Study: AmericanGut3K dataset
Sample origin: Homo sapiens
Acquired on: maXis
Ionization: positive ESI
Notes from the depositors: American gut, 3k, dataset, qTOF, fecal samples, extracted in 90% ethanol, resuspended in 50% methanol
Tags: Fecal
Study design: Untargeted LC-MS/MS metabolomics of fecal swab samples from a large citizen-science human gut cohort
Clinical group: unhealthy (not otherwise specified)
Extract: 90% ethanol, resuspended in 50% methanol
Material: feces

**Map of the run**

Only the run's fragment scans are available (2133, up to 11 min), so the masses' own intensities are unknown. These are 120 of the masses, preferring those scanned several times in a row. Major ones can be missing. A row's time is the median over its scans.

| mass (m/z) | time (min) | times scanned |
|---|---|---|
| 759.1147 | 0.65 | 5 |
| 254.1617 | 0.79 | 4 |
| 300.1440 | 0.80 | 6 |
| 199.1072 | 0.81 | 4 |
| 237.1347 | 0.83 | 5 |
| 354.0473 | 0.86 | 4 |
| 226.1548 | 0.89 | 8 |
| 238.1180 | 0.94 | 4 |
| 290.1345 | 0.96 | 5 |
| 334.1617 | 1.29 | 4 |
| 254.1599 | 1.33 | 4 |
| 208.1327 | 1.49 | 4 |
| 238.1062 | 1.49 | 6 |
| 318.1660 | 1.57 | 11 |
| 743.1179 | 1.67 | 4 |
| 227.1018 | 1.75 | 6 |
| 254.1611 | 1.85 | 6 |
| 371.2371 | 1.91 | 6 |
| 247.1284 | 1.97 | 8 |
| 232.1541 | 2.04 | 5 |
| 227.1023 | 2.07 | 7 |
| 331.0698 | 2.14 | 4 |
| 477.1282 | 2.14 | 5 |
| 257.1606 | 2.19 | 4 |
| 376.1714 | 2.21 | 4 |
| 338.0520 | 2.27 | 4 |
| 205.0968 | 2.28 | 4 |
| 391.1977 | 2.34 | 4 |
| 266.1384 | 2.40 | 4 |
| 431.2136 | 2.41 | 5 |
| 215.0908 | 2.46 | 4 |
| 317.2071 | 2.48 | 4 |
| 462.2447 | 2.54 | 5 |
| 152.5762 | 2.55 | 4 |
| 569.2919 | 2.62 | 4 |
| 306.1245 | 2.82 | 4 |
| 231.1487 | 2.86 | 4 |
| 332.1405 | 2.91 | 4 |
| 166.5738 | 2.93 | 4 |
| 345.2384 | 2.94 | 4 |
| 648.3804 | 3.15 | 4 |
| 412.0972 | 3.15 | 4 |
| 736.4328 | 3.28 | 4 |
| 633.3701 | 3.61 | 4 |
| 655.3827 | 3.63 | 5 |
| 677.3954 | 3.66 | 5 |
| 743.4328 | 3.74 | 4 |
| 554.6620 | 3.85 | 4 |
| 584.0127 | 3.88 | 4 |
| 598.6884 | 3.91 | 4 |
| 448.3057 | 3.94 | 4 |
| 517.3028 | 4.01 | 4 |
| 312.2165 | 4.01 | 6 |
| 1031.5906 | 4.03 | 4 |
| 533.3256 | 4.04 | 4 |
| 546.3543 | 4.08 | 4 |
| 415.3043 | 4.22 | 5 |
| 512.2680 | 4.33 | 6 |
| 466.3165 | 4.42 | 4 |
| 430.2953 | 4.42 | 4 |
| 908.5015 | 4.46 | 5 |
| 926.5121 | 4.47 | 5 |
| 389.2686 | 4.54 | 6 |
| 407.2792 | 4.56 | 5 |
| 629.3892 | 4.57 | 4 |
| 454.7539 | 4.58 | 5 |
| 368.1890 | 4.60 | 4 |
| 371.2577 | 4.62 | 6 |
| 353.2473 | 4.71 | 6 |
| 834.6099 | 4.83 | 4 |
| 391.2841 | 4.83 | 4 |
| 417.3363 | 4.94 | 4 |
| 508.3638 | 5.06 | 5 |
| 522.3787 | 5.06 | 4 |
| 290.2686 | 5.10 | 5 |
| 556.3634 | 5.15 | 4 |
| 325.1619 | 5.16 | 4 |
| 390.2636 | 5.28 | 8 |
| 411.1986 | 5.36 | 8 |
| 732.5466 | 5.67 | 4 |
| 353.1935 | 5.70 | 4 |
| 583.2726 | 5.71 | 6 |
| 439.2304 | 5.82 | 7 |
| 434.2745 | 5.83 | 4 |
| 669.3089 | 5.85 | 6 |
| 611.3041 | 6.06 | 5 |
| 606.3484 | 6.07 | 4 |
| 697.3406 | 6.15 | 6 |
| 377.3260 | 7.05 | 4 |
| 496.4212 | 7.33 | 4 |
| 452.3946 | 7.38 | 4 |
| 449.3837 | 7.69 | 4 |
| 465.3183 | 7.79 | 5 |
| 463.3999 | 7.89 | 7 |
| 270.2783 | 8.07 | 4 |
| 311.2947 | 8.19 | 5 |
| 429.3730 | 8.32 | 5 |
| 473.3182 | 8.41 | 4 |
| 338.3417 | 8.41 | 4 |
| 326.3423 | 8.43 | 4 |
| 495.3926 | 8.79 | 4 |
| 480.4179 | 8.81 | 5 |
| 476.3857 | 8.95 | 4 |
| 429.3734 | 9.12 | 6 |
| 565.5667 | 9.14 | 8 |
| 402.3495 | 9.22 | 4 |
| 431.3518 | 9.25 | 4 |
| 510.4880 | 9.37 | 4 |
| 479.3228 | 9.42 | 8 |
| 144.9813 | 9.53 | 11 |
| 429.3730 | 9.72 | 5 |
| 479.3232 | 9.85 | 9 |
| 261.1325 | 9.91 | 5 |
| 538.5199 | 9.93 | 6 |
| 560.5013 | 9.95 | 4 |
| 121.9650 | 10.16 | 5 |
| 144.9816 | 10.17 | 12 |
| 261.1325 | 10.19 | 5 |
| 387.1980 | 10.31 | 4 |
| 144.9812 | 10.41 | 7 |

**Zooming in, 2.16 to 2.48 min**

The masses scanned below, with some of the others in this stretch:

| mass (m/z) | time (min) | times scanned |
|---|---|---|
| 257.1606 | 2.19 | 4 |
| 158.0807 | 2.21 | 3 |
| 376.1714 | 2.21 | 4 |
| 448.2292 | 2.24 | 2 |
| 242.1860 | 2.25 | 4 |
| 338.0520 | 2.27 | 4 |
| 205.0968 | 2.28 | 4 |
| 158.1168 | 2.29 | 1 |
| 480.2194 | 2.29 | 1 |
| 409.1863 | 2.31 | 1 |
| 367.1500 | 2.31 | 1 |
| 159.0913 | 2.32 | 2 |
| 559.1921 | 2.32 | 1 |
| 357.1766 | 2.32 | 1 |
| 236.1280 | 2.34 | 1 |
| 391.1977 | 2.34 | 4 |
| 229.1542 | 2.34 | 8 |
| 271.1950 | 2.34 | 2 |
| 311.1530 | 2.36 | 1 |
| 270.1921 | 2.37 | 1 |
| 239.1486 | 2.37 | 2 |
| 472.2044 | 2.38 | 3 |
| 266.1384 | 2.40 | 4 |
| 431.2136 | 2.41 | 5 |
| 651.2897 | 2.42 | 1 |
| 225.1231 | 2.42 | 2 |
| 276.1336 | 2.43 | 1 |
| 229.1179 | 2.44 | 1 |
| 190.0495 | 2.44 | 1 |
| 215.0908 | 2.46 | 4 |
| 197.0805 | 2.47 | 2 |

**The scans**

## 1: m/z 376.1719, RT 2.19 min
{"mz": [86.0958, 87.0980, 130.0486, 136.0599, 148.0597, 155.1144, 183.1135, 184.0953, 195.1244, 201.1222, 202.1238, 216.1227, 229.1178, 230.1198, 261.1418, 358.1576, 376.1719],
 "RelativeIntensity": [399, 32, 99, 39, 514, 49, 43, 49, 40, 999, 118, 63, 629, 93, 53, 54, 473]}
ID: C15H26N3O8+; most likely C15H25N3O8 as [M+H]+. No structure assigned.
Possible structures for C15H25N3O8 [M+H]+ (probability):
- Asp-Ile-Glu, CCC(C)C(NC(=O)C(N)CC(=O)O)C(=O)NC(CCC(=O)O)C(=O)O, p=11%
- Asp-Leu-Glu, CC(C)CC(NC(=O)C(N)CC(=O)O)C(=O)NC(CCC(=O)O)C(=O)O, p=9%
- CC(C)CC(NC(=O)CC(N)C(=O)O)C(=O)NC(CCC(=O)O)C(=O)O (in silico), p=4%
- none of these, p=76%

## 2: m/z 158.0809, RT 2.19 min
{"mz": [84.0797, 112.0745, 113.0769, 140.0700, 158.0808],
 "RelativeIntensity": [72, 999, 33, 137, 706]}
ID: Ion formula probably C7H12NO3+. Possibly formed in the source.

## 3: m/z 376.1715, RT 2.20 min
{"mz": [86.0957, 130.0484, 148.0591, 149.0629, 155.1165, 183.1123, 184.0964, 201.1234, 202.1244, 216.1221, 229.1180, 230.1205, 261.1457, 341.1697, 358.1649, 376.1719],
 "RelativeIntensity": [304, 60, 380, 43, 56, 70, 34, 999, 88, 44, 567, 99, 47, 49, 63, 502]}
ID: C15H26N3O8+; most likely C15H25N3O8 as [M+H]+. No structure assigned.
Possible structures for C15H25N3O8 [M+H]+ (probability):
- Asp-Ile-Glu, CCC(C)C(NC(=O)C(N)CC(=O)O)C(=O)NC(CCC(=O)O)C(=O)O, p=11%
- Asp-Leu-Glu, CC(C)CC(NC(=O)C(N)CC(=O)O)C(=O)NC(CCC(=O)O)C(=O)O, p=9%
- CC(C)CC(NC(=O)CC(N)C(=O)O)C(=O)NC(CCC(=O)O)C(=O)O (in silico), p=4%
- none of these, p=76%

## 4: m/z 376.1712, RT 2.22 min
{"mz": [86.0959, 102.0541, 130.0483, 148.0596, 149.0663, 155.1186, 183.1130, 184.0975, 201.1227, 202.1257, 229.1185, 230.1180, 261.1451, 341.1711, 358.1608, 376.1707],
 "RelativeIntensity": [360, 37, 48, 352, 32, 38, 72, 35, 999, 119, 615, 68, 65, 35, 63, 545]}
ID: C15H26N3O8+; most likely C15H25N3O8 as [M+H]+. No structure assigned.
Possible structures for C15H25N3O8 [M+H]+ (probability):
- Asp-Ile-Glu, CCC(C)C(NC(=O)C(N)CC(=O)O)C(=O)NC(CCC(=O)O)C(=O)O, p=11%
- Asp-Leu-Glu, CC(C)CC(NC(=O)C(N)CC(=O)O)C(=O)NC(CCC(=O)O)C(=O)O, p=9%
- CC(C)CC(NC(=O)CC(N)C(=O)O)C(=O)NC(CCC(=O)O)C(=O)O (in silico), p=4%
- none of these, p=76%

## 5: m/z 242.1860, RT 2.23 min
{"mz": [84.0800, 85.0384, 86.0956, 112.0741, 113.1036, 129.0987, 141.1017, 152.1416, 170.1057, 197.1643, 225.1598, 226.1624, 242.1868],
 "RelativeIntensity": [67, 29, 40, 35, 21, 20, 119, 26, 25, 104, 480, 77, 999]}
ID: C12H24N3O2+; most likely C12H23N3O2 as [M+H]+. No structure assigned.
Possible structures for C12H23N3O2 [M+H]+ (probability):
- 3-(4-aminobutyl)-6-(2-methylpropyl)piperazine-2,5-dione, CC(C)CC1NC(=O)C(CCCCN)NC1=O, p=40%
- 3-(4-aminobutyl)-6-[(2S)-butan-2-yl]piperazine-2,5-dione, CCC(C)C1NC(=O)C(CCCCN)NC1=O (in silico), p=10%
- none of these, p=50%

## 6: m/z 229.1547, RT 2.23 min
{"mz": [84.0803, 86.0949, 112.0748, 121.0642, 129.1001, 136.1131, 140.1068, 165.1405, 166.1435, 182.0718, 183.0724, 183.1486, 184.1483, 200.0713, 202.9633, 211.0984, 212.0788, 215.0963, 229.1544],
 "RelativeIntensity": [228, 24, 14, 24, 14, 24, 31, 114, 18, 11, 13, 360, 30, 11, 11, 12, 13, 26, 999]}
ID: C11H21N2O3+; most likely C11H20N2O3 as [M+H]+. No structure assigned. Class: Carboxylic acids and derivatives.

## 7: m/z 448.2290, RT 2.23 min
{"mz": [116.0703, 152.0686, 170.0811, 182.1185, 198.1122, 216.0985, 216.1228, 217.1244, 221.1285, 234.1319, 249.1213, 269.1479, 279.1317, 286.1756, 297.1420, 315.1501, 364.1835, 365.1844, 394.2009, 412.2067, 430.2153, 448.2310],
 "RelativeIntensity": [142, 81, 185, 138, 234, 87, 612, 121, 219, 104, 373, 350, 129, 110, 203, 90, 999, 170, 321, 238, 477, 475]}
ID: Ion formula probably C25H32F2NO4+.

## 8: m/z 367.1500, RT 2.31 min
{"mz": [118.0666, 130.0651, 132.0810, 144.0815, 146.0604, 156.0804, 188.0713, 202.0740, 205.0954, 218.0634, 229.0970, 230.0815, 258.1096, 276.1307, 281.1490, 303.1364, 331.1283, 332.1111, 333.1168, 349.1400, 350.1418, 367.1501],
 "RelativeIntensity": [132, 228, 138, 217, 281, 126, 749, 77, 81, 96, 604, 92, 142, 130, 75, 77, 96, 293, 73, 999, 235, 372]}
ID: [M+H]+ of C17H22N2O7; probably 1-beta-D-Glucopyranosyl-L-tryptophan, NC(Cc1cn(C2OC(CO)C(O)C(O)C2O)c2ccccc12)C(=O)O or a near isomer.

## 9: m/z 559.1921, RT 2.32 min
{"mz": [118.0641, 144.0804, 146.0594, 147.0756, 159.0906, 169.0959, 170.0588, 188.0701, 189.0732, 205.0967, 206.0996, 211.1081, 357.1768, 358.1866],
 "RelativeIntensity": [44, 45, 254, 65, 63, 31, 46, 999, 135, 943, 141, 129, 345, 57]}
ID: Low-mass fragments fit 159.0906 C10H11N2+, 147.0756 C5H11N2O3+.

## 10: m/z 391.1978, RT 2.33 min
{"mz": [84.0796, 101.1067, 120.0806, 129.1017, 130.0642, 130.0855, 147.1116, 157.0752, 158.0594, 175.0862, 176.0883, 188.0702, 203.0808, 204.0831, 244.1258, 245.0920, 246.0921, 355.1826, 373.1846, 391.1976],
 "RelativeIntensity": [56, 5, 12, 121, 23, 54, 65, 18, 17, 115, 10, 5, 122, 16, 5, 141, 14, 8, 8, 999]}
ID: C19H27N4O5+; most likely C19H26N4O5 as [M+H]+. No structure assigned.
Possible structures for C19H26N4O5 [M+H]+ (probability):
- NCCCCC(NC(=O)CC1NC(=O)C(Cc2ccccc2)NC1=O)C(=O)O (in silico), p=19%
- none of these, p=81%

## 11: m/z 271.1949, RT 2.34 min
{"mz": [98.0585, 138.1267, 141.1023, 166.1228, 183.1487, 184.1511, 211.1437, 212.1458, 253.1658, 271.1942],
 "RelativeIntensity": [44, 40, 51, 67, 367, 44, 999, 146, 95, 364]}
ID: C12H24N5O2+; most likely C12H23N5O2 as [M+H]+. No structure assigned. What was isolated is the M+1 isotope of that ion.

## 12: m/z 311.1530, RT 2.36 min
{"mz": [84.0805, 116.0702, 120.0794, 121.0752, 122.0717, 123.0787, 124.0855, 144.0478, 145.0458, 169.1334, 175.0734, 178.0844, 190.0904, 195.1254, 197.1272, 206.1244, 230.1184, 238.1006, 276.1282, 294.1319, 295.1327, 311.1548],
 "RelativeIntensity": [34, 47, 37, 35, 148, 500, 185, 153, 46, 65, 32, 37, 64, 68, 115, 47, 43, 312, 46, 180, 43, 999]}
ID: Low-mass fragments fit 169.1334 C9H17N2O+, 121.0752 C7H9N2+, 116.0702 C5H10NO2+, 84.0805 C5H10N+.

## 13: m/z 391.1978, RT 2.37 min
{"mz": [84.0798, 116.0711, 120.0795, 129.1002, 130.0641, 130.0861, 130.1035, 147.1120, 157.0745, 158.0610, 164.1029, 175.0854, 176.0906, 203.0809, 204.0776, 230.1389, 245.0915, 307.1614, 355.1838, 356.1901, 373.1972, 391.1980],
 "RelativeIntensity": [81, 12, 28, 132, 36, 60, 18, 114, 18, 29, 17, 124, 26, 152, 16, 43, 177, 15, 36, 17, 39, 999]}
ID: C19H27N4O5+; most likely C19H26N4O5 as [M+H]+. No structure assigned.
Possible structures for C19H26N4O5 [M+H]+ (probability):
- NCCCCC(NC(=O)CC1NC(=O)C(Cc2ccccc2)NC1=O)C(=O)O (in silico), p=19%
- none of these, p=81%

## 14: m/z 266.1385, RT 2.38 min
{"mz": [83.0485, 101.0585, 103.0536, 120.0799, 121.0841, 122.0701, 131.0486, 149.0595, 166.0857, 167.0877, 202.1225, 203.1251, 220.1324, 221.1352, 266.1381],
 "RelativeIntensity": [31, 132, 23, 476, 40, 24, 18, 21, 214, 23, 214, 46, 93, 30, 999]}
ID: Level 3: related to the [M+H]+ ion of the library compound, O=C(O)C(Cc1ccccc1)NC1CCCC1, with +O2 (+31.9898 Da). So [M+H]+ of C14H19NO4. The scaffold is a hypothesis.

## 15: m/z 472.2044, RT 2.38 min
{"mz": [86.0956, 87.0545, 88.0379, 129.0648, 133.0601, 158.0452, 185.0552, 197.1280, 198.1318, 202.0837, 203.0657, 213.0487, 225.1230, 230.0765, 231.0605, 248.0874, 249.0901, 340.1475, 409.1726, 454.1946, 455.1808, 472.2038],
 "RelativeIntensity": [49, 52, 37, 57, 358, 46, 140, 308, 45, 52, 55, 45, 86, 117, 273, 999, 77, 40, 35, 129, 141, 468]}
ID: C19H30N5O9+; most likely C19H29N5O9 as [M+H]+. No structure assigned.

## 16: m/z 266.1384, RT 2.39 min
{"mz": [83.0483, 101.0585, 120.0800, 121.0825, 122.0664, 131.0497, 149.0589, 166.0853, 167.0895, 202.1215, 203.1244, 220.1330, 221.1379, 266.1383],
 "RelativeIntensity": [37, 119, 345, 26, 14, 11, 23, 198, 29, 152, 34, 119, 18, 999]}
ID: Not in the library, but it fragments like a known compound (O=C(O)C(Cc1ccccc1)NC1CCCC1) offset by +31.9898 = +O2. Likely C14H19NO4, observed as [M+H]+. Reads as two more oxygens. The link is tentative.

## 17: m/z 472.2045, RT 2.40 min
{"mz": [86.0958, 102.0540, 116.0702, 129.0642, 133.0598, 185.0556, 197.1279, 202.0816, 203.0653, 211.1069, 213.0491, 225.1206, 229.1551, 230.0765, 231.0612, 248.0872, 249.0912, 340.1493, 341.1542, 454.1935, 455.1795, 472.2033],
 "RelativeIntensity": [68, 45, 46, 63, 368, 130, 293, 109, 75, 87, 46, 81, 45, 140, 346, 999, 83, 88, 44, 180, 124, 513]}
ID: C19H30N5O9+; most likely C19H29N5O9 as [M+H]+. No structure assigned.

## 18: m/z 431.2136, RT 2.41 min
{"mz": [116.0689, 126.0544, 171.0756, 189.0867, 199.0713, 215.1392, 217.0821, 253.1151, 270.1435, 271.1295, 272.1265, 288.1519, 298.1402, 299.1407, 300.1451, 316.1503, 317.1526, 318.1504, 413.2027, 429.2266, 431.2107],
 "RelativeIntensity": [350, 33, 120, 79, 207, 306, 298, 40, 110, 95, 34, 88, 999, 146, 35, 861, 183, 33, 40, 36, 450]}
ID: C18H31N4O8+; most likely C18H30N4O8 as [M+H]+. No structure assigned. Class: Carboxylic acids and derivatives.

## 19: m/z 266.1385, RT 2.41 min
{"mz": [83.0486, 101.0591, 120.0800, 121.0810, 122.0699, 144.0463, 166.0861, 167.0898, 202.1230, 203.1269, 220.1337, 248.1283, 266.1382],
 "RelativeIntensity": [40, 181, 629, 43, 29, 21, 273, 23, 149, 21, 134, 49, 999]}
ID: The ion is C14H20NO4+. Class: Carboxylic acids and derivatives.

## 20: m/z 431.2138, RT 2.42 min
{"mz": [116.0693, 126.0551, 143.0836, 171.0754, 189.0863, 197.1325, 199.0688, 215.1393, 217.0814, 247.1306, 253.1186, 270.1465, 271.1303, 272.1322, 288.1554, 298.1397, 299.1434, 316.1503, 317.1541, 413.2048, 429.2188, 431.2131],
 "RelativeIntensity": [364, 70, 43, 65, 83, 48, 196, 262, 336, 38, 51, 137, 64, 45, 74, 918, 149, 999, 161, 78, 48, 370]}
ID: C18H31N4O8+; most likely C18H30N4O8 as [M+H]+. No structure assigned. Class: Carboxylic acids and derivatives.

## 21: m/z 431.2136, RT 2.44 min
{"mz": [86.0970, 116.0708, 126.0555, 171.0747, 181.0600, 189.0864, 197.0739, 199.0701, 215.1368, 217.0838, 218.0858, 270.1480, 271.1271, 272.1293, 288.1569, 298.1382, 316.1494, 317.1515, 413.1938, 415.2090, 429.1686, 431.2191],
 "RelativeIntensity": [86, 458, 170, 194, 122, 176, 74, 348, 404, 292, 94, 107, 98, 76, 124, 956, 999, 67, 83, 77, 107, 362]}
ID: C18H31N4O8+; most likely C18H30N4O8 as [M+H]+. No structure assigned. Class: Carboxylic acids and derivatives.

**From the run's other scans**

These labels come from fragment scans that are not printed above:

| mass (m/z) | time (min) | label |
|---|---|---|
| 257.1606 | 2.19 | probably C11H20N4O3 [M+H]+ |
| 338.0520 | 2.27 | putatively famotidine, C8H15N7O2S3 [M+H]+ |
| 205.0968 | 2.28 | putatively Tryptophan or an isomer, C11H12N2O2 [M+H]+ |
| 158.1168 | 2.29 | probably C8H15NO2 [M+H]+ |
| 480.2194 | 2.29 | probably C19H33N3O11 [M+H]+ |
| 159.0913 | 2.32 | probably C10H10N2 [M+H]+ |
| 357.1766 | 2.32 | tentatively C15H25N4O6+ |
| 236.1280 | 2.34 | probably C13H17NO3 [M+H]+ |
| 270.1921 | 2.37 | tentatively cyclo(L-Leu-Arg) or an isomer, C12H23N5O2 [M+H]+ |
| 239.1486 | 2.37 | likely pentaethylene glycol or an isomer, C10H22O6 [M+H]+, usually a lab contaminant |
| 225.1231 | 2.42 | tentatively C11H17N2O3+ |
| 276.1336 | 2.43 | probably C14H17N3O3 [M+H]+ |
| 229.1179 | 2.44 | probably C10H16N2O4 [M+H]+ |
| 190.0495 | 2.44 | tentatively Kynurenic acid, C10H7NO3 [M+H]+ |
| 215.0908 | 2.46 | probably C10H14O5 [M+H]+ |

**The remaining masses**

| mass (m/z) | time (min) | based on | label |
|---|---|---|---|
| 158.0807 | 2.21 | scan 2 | tentatively C7H12NO3+ |
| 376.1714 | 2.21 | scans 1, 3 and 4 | probably C15H25N3O8 [M+H]+ |
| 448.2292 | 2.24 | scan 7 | tentatively C25H32F2NO4+ |
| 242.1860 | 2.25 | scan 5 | probably C12H23N3O2 [M+H]+ |
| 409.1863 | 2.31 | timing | probably [2M+H]+ of the molecule that gives 205.0968 (putatively Tryptophan or an isomer) |
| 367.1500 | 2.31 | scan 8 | likely 1-beta-D-Glucopyranosyl-L-tryptophan or an isomer, C17H22N2O7 [M+H]+ |
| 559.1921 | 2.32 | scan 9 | unknown |
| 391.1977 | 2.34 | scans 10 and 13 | probably C19H26N4O5 [M+H]+ |
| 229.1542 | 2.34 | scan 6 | probably C11H20N2O3 [M+H]+ |
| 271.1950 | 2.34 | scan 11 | perhaps an isotope peak of C12H24N5O2+ |
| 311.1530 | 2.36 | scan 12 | unknown |
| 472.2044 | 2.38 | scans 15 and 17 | probably C19H29N5O9 [M+H]+ |
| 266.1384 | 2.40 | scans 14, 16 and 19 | probably C14H19NO4 [M+H]+ |
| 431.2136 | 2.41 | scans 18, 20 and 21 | probably C18H30N4O8 [M+H]+ |
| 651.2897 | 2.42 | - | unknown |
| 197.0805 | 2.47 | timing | probably [M+H-H2O]+ of the molecule that gives 215.0908 (C10H14O5) |

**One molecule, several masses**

- At 2.28 min, 2 masses probably come from one molecule, putatively Tryptophan or an isomer (C11H12N2O2): 205.0968 [M+H]+ and 409.1863 [2M+H]+.
- At 2.46 min, 2 masses probably come from one molecule, C10H14O5: 215.0908 [M+H]+ and 197.0805 [M+H-H2O]+.